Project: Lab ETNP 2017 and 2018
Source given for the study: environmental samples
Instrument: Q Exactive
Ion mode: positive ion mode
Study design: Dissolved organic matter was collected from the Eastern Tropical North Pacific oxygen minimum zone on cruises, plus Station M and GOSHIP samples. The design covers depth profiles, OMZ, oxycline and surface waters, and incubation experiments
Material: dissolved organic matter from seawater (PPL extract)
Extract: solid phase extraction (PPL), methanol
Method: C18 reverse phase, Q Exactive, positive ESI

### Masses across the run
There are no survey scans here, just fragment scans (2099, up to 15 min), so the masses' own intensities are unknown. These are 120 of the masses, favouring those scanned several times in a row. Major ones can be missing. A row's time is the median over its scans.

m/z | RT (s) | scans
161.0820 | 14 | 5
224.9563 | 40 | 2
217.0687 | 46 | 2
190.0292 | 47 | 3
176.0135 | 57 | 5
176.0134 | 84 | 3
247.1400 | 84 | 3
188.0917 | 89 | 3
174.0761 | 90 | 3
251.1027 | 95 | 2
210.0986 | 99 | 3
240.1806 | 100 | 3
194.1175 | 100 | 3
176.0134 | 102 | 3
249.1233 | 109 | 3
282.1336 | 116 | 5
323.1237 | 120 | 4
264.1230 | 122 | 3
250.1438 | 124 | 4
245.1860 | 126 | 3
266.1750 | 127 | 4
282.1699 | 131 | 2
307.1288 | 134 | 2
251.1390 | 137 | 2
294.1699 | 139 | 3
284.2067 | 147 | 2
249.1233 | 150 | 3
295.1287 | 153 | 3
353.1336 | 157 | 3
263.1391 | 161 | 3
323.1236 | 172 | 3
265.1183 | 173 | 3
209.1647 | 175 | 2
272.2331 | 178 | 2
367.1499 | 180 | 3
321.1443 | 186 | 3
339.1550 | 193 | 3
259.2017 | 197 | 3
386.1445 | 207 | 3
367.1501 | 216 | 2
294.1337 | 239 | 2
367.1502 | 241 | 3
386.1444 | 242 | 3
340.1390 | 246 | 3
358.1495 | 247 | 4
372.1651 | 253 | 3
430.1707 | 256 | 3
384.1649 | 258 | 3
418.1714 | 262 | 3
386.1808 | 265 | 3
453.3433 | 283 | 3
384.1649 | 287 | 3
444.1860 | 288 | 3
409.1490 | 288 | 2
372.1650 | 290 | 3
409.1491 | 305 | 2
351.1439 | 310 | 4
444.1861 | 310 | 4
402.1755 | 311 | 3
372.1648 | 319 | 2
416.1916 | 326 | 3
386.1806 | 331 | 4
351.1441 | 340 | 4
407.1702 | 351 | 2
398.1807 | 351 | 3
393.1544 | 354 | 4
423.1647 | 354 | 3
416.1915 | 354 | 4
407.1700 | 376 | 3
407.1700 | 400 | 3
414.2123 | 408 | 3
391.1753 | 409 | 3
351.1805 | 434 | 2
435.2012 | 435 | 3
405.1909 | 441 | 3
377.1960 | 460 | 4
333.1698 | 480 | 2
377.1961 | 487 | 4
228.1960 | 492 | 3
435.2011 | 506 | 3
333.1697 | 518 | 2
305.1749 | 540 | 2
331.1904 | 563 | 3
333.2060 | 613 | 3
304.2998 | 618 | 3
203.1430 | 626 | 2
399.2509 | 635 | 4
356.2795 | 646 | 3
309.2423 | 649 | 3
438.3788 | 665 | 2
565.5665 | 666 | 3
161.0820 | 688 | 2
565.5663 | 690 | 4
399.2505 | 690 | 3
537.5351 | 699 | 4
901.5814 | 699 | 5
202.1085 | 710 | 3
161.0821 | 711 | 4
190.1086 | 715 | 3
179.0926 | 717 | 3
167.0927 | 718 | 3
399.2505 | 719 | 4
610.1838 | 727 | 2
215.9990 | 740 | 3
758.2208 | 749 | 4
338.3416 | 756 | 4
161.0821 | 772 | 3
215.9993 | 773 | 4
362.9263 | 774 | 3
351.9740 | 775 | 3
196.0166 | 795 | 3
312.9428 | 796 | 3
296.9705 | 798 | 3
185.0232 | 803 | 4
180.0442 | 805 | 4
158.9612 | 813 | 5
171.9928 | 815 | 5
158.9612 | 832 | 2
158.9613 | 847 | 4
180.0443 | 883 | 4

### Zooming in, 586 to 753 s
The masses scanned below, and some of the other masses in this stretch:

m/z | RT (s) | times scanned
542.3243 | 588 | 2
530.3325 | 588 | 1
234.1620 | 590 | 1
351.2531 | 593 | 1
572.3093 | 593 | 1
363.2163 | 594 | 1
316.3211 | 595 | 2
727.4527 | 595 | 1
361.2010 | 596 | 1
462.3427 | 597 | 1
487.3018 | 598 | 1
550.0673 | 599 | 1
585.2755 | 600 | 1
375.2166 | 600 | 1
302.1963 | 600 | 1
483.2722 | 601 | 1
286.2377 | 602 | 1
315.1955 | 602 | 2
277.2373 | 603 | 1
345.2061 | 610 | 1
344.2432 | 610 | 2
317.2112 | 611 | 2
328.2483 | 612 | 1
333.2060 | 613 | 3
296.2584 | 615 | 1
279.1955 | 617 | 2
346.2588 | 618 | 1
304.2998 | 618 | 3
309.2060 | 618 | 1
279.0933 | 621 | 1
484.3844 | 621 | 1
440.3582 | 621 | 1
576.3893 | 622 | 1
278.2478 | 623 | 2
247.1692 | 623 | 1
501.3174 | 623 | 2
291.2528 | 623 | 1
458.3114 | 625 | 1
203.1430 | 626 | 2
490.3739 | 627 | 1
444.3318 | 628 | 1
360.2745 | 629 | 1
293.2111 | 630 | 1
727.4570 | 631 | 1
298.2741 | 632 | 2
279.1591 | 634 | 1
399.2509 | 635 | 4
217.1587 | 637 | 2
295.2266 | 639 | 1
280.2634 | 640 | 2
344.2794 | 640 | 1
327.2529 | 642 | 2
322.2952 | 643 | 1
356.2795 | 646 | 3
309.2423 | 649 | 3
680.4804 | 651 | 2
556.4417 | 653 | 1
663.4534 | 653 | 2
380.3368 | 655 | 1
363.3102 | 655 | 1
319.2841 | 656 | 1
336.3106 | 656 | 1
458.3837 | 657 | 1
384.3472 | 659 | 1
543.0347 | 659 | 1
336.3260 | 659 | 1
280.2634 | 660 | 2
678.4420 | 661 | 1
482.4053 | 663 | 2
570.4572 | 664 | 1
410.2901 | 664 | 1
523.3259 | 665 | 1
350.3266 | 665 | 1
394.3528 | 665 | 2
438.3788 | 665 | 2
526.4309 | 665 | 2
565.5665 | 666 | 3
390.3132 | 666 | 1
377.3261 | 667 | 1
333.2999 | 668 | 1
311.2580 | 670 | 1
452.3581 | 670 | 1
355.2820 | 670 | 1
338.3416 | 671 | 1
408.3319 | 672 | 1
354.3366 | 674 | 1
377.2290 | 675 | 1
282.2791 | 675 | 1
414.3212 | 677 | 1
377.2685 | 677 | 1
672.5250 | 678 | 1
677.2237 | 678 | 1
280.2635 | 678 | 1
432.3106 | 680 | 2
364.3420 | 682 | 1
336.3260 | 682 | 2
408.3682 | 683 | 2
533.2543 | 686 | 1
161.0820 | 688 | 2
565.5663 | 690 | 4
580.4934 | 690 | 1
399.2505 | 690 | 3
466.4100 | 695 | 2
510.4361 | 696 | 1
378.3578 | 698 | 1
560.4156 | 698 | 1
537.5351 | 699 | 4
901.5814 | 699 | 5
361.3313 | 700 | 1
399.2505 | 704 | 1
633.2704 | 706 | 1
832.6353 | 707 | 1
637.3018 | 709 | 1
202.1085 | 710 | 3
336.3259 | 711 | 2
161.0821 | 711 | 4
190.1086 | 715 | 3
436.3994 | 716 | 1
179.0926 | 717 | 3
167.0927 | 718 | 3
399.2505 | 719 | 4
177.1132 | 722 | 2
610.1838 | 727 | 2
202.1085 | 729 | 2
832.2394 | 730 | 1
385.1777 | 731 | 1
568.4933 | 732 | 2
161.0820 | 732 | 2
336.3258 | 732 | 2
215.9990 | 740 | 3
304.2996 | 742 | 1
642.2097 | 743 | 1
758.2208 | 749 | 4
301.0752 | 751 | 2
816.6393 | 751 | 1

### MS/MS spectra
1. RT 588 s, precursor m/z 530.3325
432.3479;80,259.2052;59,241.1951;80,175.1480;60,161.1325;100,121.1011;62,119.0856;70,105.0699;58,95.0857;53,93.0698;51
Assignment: Level 3: related to the [M+NH4]+ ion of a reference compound, C=C1C(OC2OC(CO)C(O)C(O)C2O)CC2C(C)(C)C(O)CCC2(C)C1CCC(C)=CCO, with +CO (+27.9949 Da). So [M+NH4]+ of C27H44O9. Treat the relationship as a lead only.
Peaks: 241.1951 C18H25+; 175.1480 C13H19+; 161.1325 C12H17+; 121.1011 C9H13+; 119.0856 C9H11+; 105.0699 C8H9+; 95.0857 C7H11+; 93.0698 C7H9+

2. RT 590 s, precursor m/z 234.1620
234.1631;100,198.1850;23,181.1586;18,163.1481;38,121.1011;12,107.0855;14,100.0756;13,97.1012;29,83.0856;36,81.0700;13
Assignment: Ion formula probably C12H25ClNO+. (p = 0.79).
Peaks: 234.1631 C12H25ClNO+ (precursor); 198.1850 C12H24NO+; 121.1011 C9H13+; 107.0855 C8H11+; 100.0756 C5H10NO+; 97.1012 C7H13+; 83.0856 C6H11+; 81.0700 C6H9+

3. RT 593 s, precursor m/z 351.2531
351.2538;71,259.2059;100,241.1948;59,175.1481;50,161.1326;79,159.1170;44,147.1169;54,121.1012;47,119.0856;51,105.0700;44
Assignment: Probably MG 18:4, C21H34O4, as [M+H]+. (p = 0.71).
Peaks: 351.2538 C21H35O4+ (precursor); 259.2059 C18H27O+; 241.1948 C18H25+; 175.1481 C13H19+; 161.1326 C12H17+; 159.1170 C12H15+; 147.1169 C11H15+; 121.1012 C9H13+; 119.0856 C9H11+; 105.0700 C8H9+

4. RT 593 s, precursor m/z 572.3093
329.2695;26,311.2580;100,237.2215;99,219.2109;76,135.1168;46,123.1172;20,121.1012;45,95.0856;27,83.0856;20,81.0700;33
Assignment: Probably SQMG 16:1, C25H46O11S, as [M+NH4]+. (p = 0.78).
Peaks: 329.2695 C19H37O4+; 311.2580 C19H35O3+; 237.2215 C16H29O+; 219.2109 C16H27+; 135.1168 C10H15+; 123.1172 C9H15+; 121.1012 C9H13+; 95.0856 C7H11+; 83.0856 C6H11+; 81.0700 C6H9+

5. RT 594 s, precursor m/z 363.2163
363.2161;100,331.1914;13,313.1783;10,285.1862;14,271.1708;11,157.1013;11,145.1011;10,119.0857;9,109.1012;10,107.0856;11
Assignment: Likely formula C21H30O5 ([M+H]+, ion C21H31O5+). (p = 0.70).
Peaks: 363.2161 C21H31O5+ (precursor); 331.1914 C20H27O4+; 157.1013 C12H13+; 145.1011 C11H13+; 119.0857 C9H11+; 109.1012 C8H13+; 107.0856 C8H11+

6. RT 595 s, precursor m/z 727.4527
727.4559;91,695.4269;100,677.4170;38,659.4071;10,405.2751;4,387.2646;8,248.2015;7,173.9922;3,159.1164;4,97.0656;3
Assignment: Precursor loses CH4O to 695.4269. Candidate ion formulas, none certain: C41H63N2O9+, score 0.27.

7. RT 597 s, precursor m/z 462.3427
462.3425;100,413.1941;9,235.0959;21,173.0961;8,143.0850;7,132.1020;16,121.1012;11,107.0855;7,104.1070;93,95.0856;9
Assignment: Tentatively LDGCC 14:0, CCCCCCCCCCCCCC(=O)OCC(O)COC(OCC[N+](C)(C)C)C(=O)[O-] or a related isomer (C24H47NO7, [M+H]+). This scan alone may not settle the call. (p = 0.61).
Peaks: 462.3425 C24H48NO7+ (precursor); 235.0959 C13H15O4+; 173.0961 C12H13O+; 143.0850 C11H11+; 132.1020 C6H14NO2+; 121.1012 C9H13+; 107.0855 C8H11+; 104.1070 C5H14NO+; 95.0856 C7H11+
Ranked candidates for C24H47NO7 [M+H]+: 0.32 LDGCC 14:0, CCCCCCCCCCCCCC(=O)OCC(O)COC(OCC[N+](C)(C)C)C(=O)[O-]; 0.68 none of these

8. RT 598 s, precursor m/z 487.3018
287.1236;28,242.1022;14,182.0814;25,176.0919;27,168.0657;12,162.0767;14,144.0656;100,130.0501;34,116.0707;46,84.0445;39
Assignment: Low-mass fragments fit 168.0657 C8H10NO3+, 144.0656 C6H10NO3+, 130.0501 C5H8NO3+, 116.0707 C5H10NO2+, 84.0445 C4H6NO+. Candidate ion formulas, none certain: C24H43N2O8+, score 0.32.

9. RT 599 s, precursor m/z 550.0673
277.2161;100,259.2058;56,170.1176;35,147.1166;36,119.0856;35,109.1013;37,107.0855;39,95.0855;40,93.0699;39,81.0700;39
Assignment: Low-mass fragments fit 170.1176 C9H16NO2+, 147.1166 C11H15+, 119.0856 C9H11+, 109.1013 C8H13+, 107.0855 C8H11+, 95.0855 C7H11+, 93.0699 C7H9+, 81.0700 C6H9+.

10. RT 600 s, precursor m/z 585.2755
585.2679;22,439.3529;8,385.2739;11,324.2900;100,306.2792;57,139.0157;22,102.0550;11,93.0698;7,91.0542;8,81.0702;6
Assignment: Low-mass fragments fit 102.0550 C4H8NO2+, 93.0698 C7H9+, 91.0542 C7H7+, 81.0702 C6H9+.

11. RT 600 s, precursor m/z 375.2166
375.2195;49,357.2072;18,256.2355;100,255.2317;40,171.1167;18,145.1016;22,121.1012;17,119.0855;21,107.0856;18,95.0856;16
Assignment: Ion formula C22H31O5+; adduct and structure open. (p = 1.00).
Peaks: 375.2195 C22H31O5+ (precursor); 357.2072 C22H29O4+; 171.1167 C13H15+; 145.1016 C11H13+; 121.1012 C9H13+; 119.0855 C9H11+; 107.0856 C8H11+; 95.0856 C7H11+

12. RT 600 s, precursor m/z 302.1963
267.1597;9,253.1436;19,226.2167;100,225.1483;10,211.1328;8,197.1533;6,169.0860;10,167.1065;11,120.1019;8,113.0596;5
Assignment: Ion formula C15H28NO5+; adduct and structure open. This scan alone may not settle the call. (p = 0.97).
Peaks: 267.1597 C15H23O4+; 253.1436 C14H21O4+; 225.1483 C13H21O3+; 211.1328 C12H19O3+; 197.1533 C12H21O2+; 169.0860 C9H13O3+; 167.1065 C10H15O2+; 113.0596 C6H9O2+

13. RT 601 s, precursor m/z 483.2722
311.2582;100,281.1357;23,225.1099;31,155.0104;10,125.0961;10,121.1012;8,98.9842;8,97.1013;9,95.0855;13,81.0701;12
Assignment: Likely formula C22H43O9P ([M+H]+, ion C22H44O9P+). (p = 0.89). Class: Glycerophospholipids. This scan alone may not settle the call.
Peaks: 311.2582 C19H35O3+; 155.0104 C3H8O5P+; 125.0961 C8H13O+; 121.1012 C9H13+; 98.9842 H4O4P+; 97.1013 C7H13+; 95.0855 C7H11+; 81.0701 C6H9+

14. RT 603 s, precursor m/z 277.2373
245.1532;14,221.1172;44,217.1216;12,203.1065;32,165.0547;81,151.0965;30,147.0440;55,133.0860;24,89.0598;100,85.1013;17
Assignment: [M+H]+ of C15H32O4; best candidate, uncertain: 2-[2-(2-nonoxyethoxy)ethoxy]ethanol, CCCCCCCCCOCCOCCOCCO.

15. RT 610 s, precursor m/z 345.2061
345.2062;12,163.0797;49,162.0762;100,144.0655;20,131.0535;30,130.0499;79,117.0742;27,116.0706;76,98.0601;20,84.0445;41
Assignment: Ion formula probably C21H29O4+. Some main peaks are unassigned, so the spectrum may be mixed.

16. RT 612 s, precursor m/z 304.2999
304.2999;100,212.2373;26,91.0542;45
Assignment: Benzododecinium, CCCCCCCCCCCC[N+](C)(C)Cc1ccccc1 or a close isomer (C21H38N, [M]+). (p = 0.97). Class: Benzene and substituted derivatives.
Peaks: 304.2999 C21H38N+ (precursor); 212.2373 C14H30N+; 91.0542 C7H7+

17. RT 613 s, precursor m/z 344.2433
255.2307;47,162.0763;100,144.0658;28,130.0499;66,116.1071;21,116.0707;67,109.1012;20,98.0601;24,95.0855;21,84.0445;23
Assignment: Likely formula C18H33NO5 ([M+H]+, ion C18H34NO5+). (p = 0.89).
Peaks: 162.0763 C6H12NO4+; 144.0658 C6H10NO3+; 130.0499 C5H8NO3+; 116.1071 C6H14NO+; 116.0707 C5H10NO2+; 109.1012 C8H13+; 98.0601 C5H8NO+; 95.0855 C7H11+; 84.0445 C4H6NO+

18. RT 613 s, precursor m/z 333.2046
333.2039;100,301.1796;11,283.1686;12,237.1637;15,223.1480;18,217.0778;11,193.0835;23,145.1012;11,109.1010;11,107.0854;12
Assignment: Precursor loses CH4O to 301.1796. Low-mass fragments fit 145.1012 C11H13+, 109.1010 C8H13+, 107.0854 C8H11+.

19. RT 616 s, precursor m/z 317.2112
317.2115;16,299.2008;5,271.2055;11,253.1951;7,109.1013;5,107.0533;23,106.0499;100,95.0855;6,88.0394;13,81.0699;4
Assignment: Likely formula C20H28O3 ([M+H]+, ion C20H29O3+). Some main peaks are unassigned, so the spectrum may be mixed.

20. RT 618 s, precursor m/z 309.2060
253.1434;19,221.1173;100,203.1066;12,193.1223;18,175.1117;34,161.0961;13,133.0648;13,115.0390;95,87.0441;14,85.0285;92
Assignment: Likely formula C18H28O4 ([M+H]+, ion C18H29O4+). (p = 0.84).
Peaks: 253.1434 C14H21O4+; 221.1173 C13H17O3+; 193.1223 C12H17O2+; 175.1117 C12H15O+; 161.0961 C11H13O+; 133.0648 C9H9O+; 115.0390 C5H7O3+; 87.0441 C4H7O2+; 85.0285 C4H5O2+

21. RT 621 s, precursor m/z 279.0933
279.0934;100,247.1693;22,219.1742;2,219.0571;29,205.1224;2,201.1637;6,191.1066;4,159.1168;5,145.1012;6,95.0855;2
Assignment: Ion formula C18H16OP+; adduct and structure open.

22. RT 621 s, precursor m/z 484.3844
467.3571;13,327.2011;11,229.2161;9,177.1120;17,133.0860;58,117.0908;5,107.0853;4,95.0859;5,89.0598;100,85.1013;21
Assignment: Tentatively CCCCCCCCCCOCCOCCOCCOCCOCCOCCOCCO or a related isomer (C24H50O8, [M+NH4]+). (p = 0.64).
Peaks: 467.3571 C24H51O8+; 327.2011 C14H31O8+; 229.2161 C14H29O2+; 177.1120 C8H17O4+; 133.0860 C6H13O3+; 117.0908 C6H13O2+; 107.0853 C8H11+; 95.0859 C7H11+; 89.0598 C4H9O2+; 85.1013 C6H13+

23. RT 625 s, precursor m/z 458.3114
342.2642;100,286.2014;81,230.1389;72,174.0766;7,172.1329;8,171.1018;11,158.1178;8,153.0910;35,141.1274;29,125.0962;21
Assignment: Ion formula probably C24H44NO7+. (p = 0.84).
Peaks: 342.2642 C19H36NO4+; 286.2014 C15H28NO4+; 230.1389 C11H20NO4+; 174.0766 C7H12NO4+; 172.1329 C9H18NO2+; 171.1018 C9H15O3+; 158.1178 C8H16NO2+; 153.0910 C9H13O2+; 141.1274 C9H17O+; 125.0962 C8H13O+

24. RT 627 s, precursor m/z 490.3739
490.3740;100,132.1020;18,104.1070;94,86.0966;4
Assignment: [M+H]+ of C26H51NO7; probably LDGCC 16:0, CCCCCCCCCCCCCCCC(=O)OCC(O)COC(OCC[N+](C)(C)C)C(=O)[O-] or a near isomer. (p = 0.84).
Peaks: 490.3740 C26H52NO7+ (precursor); 132.1020 C6H14NO2+; 104.1070 C5H14NO+; 86.0966 C5H12N+

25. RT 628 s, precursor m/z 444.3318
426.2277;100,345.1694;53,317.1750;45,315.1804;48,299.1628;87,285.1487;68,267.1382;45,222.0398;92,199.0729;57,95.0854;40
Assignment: Likely formula C24H42O6 ([M+NH4]+, ion C24H46NO6+).

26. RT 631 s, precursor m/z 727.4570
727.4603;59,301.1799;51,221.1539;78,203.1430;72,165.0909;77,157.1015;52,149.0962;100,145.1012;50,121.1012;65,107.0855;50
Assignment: Ion formula probably C37H68NaO12+. This ion alone may not settle the call. (p = 0.68).
Peaks: 727.4603 C37H68NaO12+ (precursor); 301.1799 C19H25O3+; 221.1539 C14H21O2+; 203.1430 C14H19O+; 165.0909 C10H13O2+; 157.1015 C12H13+; 149.0962 C10H13O+; 145.1012 C11H13+; 121.1012 C9H13+; 107.0855 C8H11+

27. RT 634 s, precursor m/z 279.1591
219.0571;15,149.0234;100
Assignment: Likely formula C16H22O4 ([M+H]+, ion C16H23O4+). (p = 0.75).
Peaks: 149.0234 C8H5O3+
Ranked candidates for C16H22O4 [M+H]+: 0.26 Diisobutyl phthalate, CC(C)COC(=O)c1ccccc1C(=O)OCC(C)C; 0.12 Octyl hydrogen phthalate, CCCCCCCCOC(=O)c1ccccc1C(=O)O; 0.08 Dibutyl phthalate, CCCCOC(=O)c1ccccc1C(=O)OCCCC; 0.06 MEHP, CCCCC(CC)COC(=O)c1ccccc1C(=O)O; 0.05 2-Methyl butyl propyl phthalate, CCCOC(=O)c1ccccc1C(=O)OCC(C)CC; 0.43 none of these

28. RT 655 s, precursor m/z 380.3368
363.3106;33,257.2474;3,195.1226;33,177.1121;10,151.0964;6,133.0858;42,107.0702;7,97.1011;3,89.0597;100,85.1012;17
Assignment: [M+NH4]+ of C20H42O5; probably 3,6,9,12-Tetraoxatetracosan-1-ol, CCCCCCCCCCCCOCCOCCOCCOCCO or a near isomer. (p = 0.83).
Peaks: 363.3106 C20H43O5+; 195.1226 C8H19O5+; 151.0964 C6H15O4+; 107.0702 C4H11O3+; 85.1012 C6H13+

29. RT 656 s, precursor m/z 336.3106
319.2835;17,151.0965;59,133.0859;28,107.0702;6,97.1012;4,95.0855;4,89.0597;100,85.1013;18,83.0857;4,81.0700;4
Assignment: [M+NH4]+ of C18H38O4; probably Triethylene Glycol Monododecyl Ether, CCCCCCCCCCCCOCCOCCOCCO or a near isomer. (p = 0.72).
Peaks: 319.2835 C18H39O4+; 151.0965 C6H15O4+; 107.0702 C4H11O3+; 97.1012 C7H13+; 95.0855 C7H11+; 85.1013 C6H13+

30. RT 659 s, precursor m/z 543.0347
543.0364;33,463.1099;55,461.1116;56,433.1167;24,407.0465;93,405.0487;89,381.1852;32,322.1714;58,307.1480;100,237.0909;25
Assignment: Unknown.

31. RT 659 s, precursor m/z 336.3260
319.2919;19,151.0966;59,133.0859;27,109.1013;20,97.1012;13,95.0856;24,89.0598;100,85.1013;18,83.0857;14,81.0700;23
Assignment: Ion formula C22H42NO+; adduct and structure open. May be an in-source fragment. Some main peaks are unassigned, so the spectrum may be mixed.

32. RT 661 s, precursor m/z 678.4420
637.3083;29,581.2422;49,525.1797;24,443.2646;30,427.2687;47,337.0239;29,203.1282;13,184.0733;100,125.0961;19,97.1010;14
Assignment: Low-mass fragments fit 125.0961 C8H13O+, 97.1010 C7H13+.

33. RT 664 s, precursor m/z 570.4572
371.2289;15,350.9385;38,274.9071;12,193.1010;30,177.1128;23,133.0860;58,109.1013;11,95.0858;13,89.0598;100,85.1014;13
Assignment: Ion formula probably C29H64NO9+. (p = 0.57).
Peaks: 371.2289 C16H35O9+; 193.1010 C15H13+; 177.1128 C8H17O4+; 133.0860 C6H13O3+; 109.1013 C8H13+; 95.0858 C7H11+; 89.0598 C4H9O2+; 85.1014 C6H13+

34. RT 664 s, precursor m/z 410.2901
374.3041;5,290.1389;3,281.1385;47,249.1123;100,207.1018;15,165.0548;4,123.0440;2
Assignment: Ion formula probably C23H40NO5+. This ion alone may not settle the call. Some main peaks are unassigned, so the spectrum may be mixed.

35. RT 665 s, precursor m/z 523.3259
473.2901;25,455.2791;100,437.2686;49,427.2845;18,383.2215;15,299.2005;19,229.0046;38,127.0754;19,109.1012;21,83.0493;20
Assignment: Likely formula C29H46O8 ([M+H]+, ion C29H47O8+). (p = 0.89).
Peaks: 473.2901 C28H41O6+; 455.2791 C28H39O5+; 437.2686 C28H37O4+; 427.2845 C27H39O4+; 299.2005 C20H27O2+; 127.0754 C7H11O2+; 109.1012 C8H13+; 83.0493 C5H7O+

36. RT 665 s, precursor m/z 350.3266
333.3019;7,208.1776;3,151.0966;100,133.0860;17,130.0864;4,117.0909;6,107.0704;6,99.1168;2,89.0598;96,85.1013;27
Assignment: Tentatively 2-[2-(2-tridecoxyethoxy)ethoxy]ethanol, CCCCCCCCCCCCCOCCOCCOCCO or a related isomer (C19H40O4, [M+NH4]+). (p = 0.55).
Peaks: 151.0966 C6H15O4+; 117.0909 C6H13O2+; 107.0704 C4H11O3+; 85.1013 C6H13+

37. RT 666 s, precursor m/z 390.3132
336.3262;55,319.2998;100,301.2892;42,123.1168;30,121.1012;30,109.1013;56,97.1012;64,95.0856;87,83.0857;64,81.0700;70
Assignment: Low-mass fragments fit 123.1168 C9H15+, 121.1012 C9H13+, 109.1013 C8H13+, 97.1012 C7H13+, 95.0856 C7H11+, 83.0857 C6H11+, 81.0700 C6H9+.

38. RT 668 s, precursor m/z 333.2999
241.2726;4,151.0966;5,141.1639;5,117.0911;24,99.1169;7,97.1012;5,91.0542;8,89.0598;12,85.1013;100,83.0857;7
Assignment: Elutes with scan 36, and the two masses fit one molecule, C19H40O4, as [M+NH4]+ there and [M+H]+ here. So this ion is probably C19H41O4+.
Peaks: 151.0966 C6H15O4+; 141.1639 C10H21+; 117.0911 C6H13O2+; 99.1169 C7H15+; 97.1012 C7H13+; 91.0542 C7H7+; 85.1013 C6H13+; 83.0857 C6H11+
Ranked candidates for C19H40O4 [M+H]+: 0.26 1-[1-(1-decoxypropan-2-yloxy)propan-2-yloxy]propan-2-ol, CCCCCCCCCCOCC(C)OCC(C)OCC(C)O; 0.11 2-[2-(2-tridecoxyethoxy)ethoxy]ethanol, CCCCCCCCCCCCCOCCOCCOCCO; 0.03 CC(CO)OCC(C)OCC(C)OC(C)(C)C(C)CC(C)(C)C; 0.60 none of these

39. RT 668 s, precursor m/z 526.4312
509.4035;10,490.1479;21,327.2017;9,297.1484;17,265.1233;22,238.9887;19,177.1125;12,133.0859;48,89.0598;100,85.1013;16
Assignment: Ion formula probably C27H60NO8+. (p = 0.57).
Peaks: 509.4035 C27H57O8+; 327.2017 C14H31O8+; 85.1013 C6H13+

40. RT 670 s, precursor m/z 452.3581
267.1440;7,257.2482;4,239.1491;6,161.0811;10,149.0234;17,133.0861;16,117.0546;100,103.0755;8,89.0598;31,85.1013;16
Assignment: Tentatively CCCCCCCCCCCCOCCOCCOCCOCCOCC(=O)OC or a related isomer (C23H46O7, [M+NH4]+). (p = 0.59).
Peaks: 267.1440 C11H23O7+; 257.2482 C16H33O2+; 239.1491 C10H23O6+; 161.0811 C7H13O4+; 133.0861 C6H13O3+; 117.0546 C5H9O3+; 103.0755 C5H11O2+; 89.0598 C4H9O2+; 85.1013 C6H13+

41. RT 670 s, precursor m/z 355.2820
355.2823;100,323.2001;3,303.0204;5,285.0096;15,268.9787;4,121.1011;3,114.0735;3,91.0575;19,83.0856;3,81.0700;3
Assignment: Elutes with scan 36, and together they fit one molecule, C19H40O4, as [M+NH4]+ there and [M+Na]+ here. That would make the ion C19H40NaO4+.

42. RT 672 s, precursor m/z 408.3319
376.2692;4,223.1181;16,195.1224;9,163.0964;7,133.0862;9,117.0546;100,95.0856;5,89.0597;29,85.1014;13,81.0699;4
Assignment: [M+NH4]+ of C21H42O6; probably methyl 2-[2-[2-(2-dodecoxyethoxy)ethoxy]ethoxy]acetate, CCCCCCCCCCCCOCCOCCOCCOCC(=O)OC or a near isomer. (p = 0.70).
Peaks: 223.1181 C9H19O6+; 195.1224 C8H19O5+; 163.0964 C7H15O4+; 117.0546 C5H9O3+; 95.0856 C7H11+; 85.1014 C6H13+; 81.0699 C6H9+

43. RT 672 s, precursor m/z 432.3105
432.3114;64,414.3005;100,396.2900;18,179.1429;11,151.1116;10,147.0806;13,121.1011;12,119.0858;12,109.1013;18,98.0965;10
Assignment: Ion formula C26H42NO4+; adduct and structure open. (p = 1.00).
Peaks: 432.3114 C26H42NO4+ (precursor); 414.3005 C26H40NO3+; 396.2900 C26H38NO2+; 179.1429 C12H19O+; 151.1116 C10H15O+; 147.0806 C10H11O+; 121.1011 C9H13+; 119.0858 C9H11+; 109.1013 C8H13+; 98.0965 C6H12N+

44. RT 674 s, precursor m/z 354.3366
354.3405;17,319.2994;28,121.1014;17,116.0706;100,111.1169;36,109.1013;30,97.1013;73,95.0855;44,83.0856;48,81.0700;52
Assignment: Ion formula C22H44NO2+; adduct and structure open. (p = 0.98).
Peaks: 354.3405 C22H44NO2+ (precursor); 319.2994 C22H39O+; 121.1014 C9H13+; 111.1169 C8H15+; 109.1013 C8H13+; 97.1013 C7H13+; 95.0855 C7H11+; 83.0856 C6H11+; 81.0700 C6H9+

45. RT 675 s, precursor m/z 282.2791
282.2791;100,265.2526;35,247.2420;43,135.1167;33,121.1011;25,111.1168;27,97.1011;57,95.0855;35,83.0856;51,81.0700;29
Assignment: Ion formula C18H36NO+; adduct and structure open. (p = 1.00). Class: Fatty Acyls. May be an in-source fragment.
Peaks: 282.2791 C18H36NO+ (precursor); 265.2526 C18H33O+; 247.2420 C18H31+; 135.1167 C10H15+; 121.1011 C9H13+; 111.1168 C8H15+; 97.1011 C7H13+; 95.0855 C7H11+; 83.0856 C6H11+; 81.0700 C6H9+

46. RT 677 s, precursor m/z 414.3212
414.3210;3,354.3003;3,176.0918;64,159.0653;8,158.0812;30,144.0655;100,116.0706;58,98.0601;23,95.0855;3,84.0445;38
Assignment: Likely formula C23H43NO5 ([M+H]+, ion C23H44NO5+). (p = 0.99).
Peaks: 414.3210 C23H44NO5+ (precursor); 176.0918 C7H14NO4+; 159.0653 C7H11O4+; 158.0812 C7H12NO3+; 144.0655 C6H10NO3+; 116.0706 C5H10NO2+; 98.0601 C5H8NO+; 84.0445 C4H6NO+

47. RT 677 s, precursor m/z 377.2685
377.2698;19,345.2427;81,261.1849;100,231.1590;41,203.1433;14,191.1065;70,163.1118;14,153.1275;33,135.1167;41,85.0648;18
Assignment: Ion formula C23H37O4+; adduct and structure open. (p = 0.98).
Peaks: 377.2698 C23H37O4+ (precursor); 345.2427 C22H33O3+; 261.1849 C17H25O2+; 231.1590 C12H23O4+; 203.1433 C14H19O+; 191.1065 C12H15O2+; 163.1118 C11H15O+; 153.1275 C10H17O+; 135.1167 C10H15+; 85.0648 C5H9O+

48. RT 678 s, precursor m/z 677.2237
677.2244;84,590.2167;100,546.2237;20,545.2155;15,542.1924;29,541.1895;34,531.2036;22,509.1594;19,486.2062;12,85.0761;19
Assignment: Low-mass fragments fit 85.0761 C4H9N2+. Candidate ion formulas, none certain: C23H38N6NaO16+, score 0.12.

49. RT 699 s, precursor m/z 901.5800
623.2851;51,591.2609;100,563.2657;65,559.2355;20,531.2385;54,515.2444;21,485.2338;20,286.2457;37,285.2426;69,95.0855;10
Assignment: Likely formula C56H76N4O6 ([M+H]+, ion C56H77N4O6+). (p = 0.89). Class: Tetrapyrroles and derivatives.
Peaks: 623.2851 C36H39N4O6+; 591.2609 C35H35N4O5+; 563.2657 C34H35N4O4+; 531.2385 C33H31N4O3+; 285.2426 C17H33O3+; 95.0855 C7H11+

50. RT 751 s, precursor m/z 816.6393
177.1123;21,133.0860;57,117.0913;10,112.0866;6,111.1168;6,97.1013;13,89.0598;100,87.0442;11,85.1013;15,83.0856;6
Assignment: Tentatively CCCCCCCCCCCCCCCCCCOCCOCCOCCOCCOCCOCCOCCOCCOCCOCCOCCOCCO or a related isomer (C42H86O13, [M+NH4]+). (p = 0.52). Class: Organooxygen compounds.
Peaks: 177.1123 C8H17O4+; 133.0860 C6H13O3+; 117.0913 C6H13O2+; 111.1168 C8H15+; 97.1013 C7H13+; 89.0598 C4H9O2+; 87.0442 C4H7O2+; 85.1013 C6H13+; 83.0856 C6H11+
Ranked candidates for C42H86O13 [M+NH4]+: 0.40 CCCCCCCCCCCCCCCCCCOCCOCCOCCOCCOCCOCCOCCOCCOCCOCCOCCOCCO; 0.03 CCCCCCCCC(CCCCCCCC)COCCOCCOCCOCCOCCOCCOCCOCCOCCOCCOCCOCCO; 0.57 none of these

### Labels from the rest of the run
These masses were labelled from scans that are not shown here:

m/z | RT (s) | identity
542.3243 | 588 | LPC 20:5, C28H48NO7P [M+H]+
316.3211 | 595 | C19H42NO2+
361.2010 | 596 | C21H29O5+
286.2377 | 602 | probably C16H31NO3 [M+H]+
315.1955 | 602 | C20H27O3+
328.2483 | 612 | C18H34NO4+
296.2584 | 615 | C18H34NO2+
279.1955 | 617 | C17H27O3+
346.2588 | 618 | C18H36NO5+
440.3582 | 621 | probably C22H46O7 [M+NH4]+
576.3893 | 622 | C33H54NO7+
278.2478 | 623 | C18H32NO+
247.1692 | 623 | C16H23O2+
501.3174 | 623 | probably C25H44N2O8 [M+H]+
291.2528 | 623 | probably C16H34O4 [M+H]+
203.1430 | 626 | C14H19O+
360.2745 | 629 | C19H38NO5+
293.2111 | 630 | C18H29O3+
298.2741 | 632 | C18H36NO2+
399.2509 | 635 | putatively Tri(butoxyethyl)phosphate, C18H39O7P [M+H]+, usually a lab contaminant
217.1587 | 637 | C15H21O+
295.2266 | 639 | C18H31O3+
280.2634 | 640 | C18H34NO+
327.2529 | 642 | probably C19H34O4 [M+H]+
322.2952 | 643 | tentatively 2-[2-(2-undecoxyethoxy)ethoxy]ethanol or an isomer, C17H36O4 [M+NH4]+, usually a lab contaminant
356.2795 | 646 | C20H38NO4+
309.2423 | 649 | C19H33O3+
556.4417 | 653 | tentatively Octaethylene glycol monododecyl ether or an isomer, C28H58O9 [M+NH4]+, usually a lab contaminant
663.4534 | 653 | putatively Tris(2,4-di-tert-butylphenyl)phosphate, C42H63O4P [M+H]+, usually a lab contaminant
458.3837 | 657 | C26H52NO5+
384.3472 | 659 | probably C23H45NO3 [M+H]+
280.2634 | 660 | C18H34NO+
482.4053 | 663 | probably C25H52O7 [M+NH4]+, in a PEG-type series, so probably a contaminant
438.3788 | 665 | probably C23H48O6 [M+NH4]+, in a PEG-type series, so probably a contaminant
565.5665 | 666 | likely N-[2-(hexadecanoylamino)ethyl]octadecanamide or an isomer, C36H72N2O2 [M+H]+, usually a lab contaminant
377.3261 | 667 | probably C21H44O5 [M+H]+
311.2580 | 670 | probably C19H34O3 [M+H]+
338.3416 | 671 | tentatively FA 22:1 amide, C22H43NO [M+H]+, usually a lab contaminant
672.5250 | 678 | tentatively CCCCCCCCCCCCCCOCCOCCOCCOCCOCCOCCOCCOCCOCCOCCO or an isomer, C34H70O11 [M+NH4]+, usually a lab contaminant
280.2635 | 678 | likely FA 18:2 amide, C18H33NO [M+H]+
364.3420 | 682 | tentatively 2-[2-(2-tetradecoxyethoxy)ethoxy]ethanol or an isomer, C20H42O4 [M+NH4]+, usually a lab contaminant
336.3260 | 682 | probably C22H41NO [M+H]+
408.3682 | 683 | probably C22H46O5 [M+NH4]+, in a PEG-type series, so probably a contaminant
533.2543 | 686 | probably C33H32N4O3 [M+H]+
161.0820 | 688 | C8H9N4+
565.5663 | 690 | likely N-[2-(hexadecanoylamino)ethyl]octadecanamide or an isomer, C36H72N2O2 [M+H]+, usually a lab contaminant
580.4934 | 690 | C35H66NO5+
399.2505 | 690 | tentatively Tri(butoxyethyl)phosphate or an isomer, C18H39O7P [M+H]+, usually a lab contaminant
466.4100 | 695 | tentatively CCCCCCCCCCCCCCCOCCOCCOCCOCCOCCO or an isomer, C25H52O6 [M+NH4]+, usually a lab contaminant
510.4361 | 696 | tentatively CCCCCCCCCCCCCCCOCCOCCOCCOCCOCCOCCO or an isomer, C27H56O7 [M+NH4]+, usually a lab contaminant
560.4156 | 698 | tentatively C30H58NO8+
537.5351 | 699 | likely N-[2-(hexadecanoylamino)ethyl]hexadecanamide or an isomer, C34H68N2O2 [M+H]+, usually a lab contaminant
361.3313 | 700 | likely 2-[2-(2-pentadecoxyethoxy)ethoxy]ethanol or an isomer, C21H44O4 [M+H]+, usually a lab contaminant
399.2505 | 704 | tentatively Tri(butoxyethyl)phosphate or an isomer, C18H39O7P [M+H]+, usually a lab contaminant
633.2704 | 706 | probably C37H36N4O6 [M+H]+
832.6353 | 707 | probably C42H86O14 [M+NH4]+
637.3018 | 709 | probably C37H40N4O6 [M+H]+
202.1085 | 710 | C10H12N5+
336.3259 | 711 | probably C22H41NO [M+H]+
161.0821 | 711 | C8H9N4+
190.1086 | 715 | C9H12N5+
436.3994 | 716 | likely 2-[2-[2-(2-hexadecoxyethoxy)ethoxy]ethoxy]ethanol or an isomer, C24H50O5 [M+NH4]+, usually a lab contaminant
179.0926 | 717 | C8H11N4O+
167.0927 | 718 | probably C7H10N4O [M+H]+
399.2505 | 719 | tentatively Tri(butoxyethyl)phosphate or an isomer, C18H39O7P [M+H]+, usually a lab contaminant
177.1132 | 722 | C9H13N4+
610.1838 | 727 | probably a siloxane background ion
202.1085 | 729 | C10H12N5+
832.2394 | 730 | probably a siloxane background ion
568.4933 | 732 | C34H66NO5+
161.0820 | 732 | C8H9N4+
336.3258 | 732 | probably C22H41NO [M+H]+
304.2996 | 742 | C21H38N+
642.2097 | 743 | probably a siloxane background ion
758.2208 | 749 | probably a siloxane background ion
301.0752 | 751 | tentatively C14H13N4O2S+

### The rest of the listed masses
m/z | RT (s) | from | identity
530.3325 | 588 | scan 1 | probably C27H44O9 [M+NH4]+
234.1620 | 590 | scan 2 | tentatively C12H25ClNO+
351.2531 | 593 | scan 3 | likely MG 18:4, C21H34O4 [M+H]+
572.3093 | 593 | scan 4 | likely SQMG 16:1, C25H46O11S [M+NH4]+
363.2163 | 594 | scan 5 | probably C21H30O5 [M+H]+
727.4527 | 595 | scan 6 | not assigned
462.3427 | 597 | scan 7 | tentatively LDGCC 14:0 or an isomer, C24H47NO7 [M+H]+
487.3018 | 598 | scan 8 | not assigned
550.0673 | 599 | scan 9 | not assigned
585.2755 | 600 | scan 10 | not assigned
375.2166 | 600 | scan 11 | C22H31O5+
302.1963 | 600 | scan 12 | probably C15H28NO5+
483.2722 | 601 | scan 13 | probably C22H43O9P [M+H]+
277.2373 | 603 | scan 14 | tentatively 2-[2-(2-nonoxyethoxy)ethoxy]ethanol, C15H32O4 [M+H]+, usually a lab contaminant
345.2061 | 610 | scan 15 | tentatively C21H29O4+ (the spectrum may be mixed)
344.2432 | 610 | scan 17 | probably C18H33NO5 [M+H]+
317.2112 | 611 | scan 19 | probably C20H28O3 [M+H]+ (the spectrum may be mixed)
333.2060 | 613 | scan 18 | not assigned
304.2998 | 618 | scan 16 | Benzododecinium or an isomer, C21H38N [M]+, usually a lab contaminant
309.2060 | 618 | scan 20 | probably C18H28O4 [M+H]+
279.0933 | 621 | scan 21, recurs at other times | probably C18H16OP+ (perhaps background, or a peak's tail)
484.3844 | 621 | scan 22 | tentatively CCCCCCCCCCOCCOCCOCCOCCOCCOCCOCCO or an isomer, C24H50O8 [M+NH4]+, usually a lab contaminant
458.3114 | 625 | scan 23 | tentatively C24H44NO7+
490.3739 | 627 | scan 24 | likely LDGCC 16:0 or an isomer, C26H51NO7 [M+H]+
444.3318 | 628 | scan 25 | probably C24H42O6 [M+NH4]+
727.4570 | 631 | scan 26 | tentatively C37H68NaO12+
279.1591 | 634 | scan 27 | probably C16H22O4 [M+H]+
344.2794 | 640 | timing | probably [M+NH4]+ of the molecule that gives 327.2529 (C19H34O4)
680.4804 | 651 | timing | probably [M+NH4]+ of the molecule that gives 663.4534 (putatively Tris(2,4-di-tert-butylphenyl)phosphate), usually a lab contaminant
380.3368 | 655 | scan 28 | likely 3,6,9,12-Tetraoxatetracosan-1-ol or an isomer, C20H42O5 [M+NH4]+, usually a lab contaminant
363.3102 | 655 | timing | probably [M+H]+ of the molecule that gives 380.3368 (likely 3,6,9,12-Tetraoxatetracosan-1-ol or an isomer), usually a lab contaminant
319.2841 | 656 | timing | probably [M+H]+ of the molecule that gives 336.3106 (likely Triethylene Glycol Monododecyl Ether or an isomer), usually a lab contaminant
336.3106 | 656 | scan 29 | likely Triethylene Glycol Monododecyl Ether or an isomer, C18H38O4 [M+NH4]+, usually a lab contaminant
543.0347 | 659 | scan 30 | not assigned
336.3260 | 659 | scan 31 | probably C22H42NO+ (the spectrum may be mixed)
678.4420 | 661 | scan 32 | not assigned
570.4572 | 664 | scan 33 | tentatively C29H64NO9+, in a PEG-type series, so probably a contaminant
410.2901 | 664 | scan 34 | tentatively C23H40NO5+ (the spectrum may be mixed)
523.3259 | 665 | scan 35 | probably C29H46O8 [M+H]+
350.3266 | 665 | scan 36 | tentatively 2-[2-(2-tridecoxyethoxy)ethoxy]ethanol or an isomer, C19H40O4 [M+NH4]+, usually a lab contaminant
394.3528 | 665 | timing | probably [M+NH4]+ of the molecule that gives 377.3261 (C21H44O5)
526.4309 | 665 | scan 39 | tentatively C27H60NO8+, in a PEG-type series, so probably a contaminant
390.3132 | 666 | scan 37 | not assigned
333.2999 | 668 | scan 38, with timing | probably [M+H]+ of the molecule that gives 350.3266 (tentatively 2-[2-(2-tridecoxyethoxy)ethoxy]ethanol or an isomer), usually a lab contaminant
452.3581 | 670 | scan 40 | tentatively CCCCCCCCCCCCOCCOCCOCCOCCOCC(=O)OC or an isomer, C23H46O7 [M+NH4]+, usually a lab contaminant
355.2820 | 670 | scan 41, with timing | probably [M+Na]+ of the molecule that gives 350.3266 (tentatively 2-[2-(2-tridecoxyethoxy)ethoxy]ethanol or an isomer), usually a lab contaminant
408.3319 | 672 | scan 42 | likely methyl 2-[2-[2-(2-dodecoxyethoxy)ethoxy]ethoxy]acetate or an isomer, C21H42O6 [M+NH4]+, usually a lab contaminant
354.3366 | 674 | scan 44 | C22H44NO2+
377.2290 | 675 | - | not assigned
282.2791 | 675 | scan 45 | C18H36NO+
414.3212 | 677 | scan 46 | probably C23H43NO5 [M+H]+
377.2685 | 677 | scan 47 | C23H37O4+
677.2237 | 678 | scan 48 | not assigned
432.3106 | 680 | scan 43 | C26H42NO4+
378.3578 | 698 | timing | probably [M+NH4]+ of the molecule that gives 361.3313 (likely 2-[2-(2-pentadecoxyethoxy)ethoxy]ethanol or an isomer), usually a lab contaminant
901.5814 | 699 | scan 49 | probably C56H76N4O6 [M+H]+
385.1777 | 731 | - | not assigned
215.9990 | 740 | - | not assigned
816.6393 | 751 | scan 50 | tentatively CCCCCCCCCCCCCCCCCCOCCOCCOCCOCCOCCOCCOCCOCCOCCOCCOCCOCCO or an isomer, C42H86O13 [M+NH4]+, usually a lab contaminant

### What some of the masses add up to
- At 642 s, 2 masses probably come from one molecule, C19H34O4: 327.2529 [M+H]+ and 344.2794 [M+NH4]+.
- At 653 s, 2 masses probably come from one molecule, putatively Tris(2,4-di-tert-butylphenyl)phosphate (C42H63O4P), usually a lab contaminant: 663.4534 [M+H]+ and 680.4804 [M+NH4]+.
- At 655 s, 2 masses probably come from one molecule, likely 3,6,9,12-Tetraoxatetracosan-1-ol or an isomer (C20H42O5), usually a lab contaminant: 380.3368 [M+NH4]+ and 363.3102 [M+H]+.
- At 656 s, 2 masses probably come from one molecule, likely Triethylene Glycol Monododecyl Ether or an isomer (C18H38O4), usually a lab contaminant: 336.3106 [M+NH4]+ and 319.2841 [M+H]+.
- At 665 s, 3 masses probably come from one molecule, tentatively 2-[2-(2-tridecoxyethoxy)ethoxy]ethanol or an isomer (C19H40O4), usually a lab contaminant: 350.3266 [M+NH4]+, 333.2999 [M+H]+ and 355.2820 [M+Na]+.
- At 667 s, 2 masses probably come from one molecule, C21H44O5: 377.3261 [M+H]+ and 394.3528 [M+NH4]+.
- At 700 s, 2 masses probably come from one molecule, likely 2-[2-(2-pentadecoxyethoxy)ethoxy]ethanol or an isomer (C21H44O4), usually a lab contaminant: 361.3313 [M+H]+ and 378.3578 [M+NH4]+.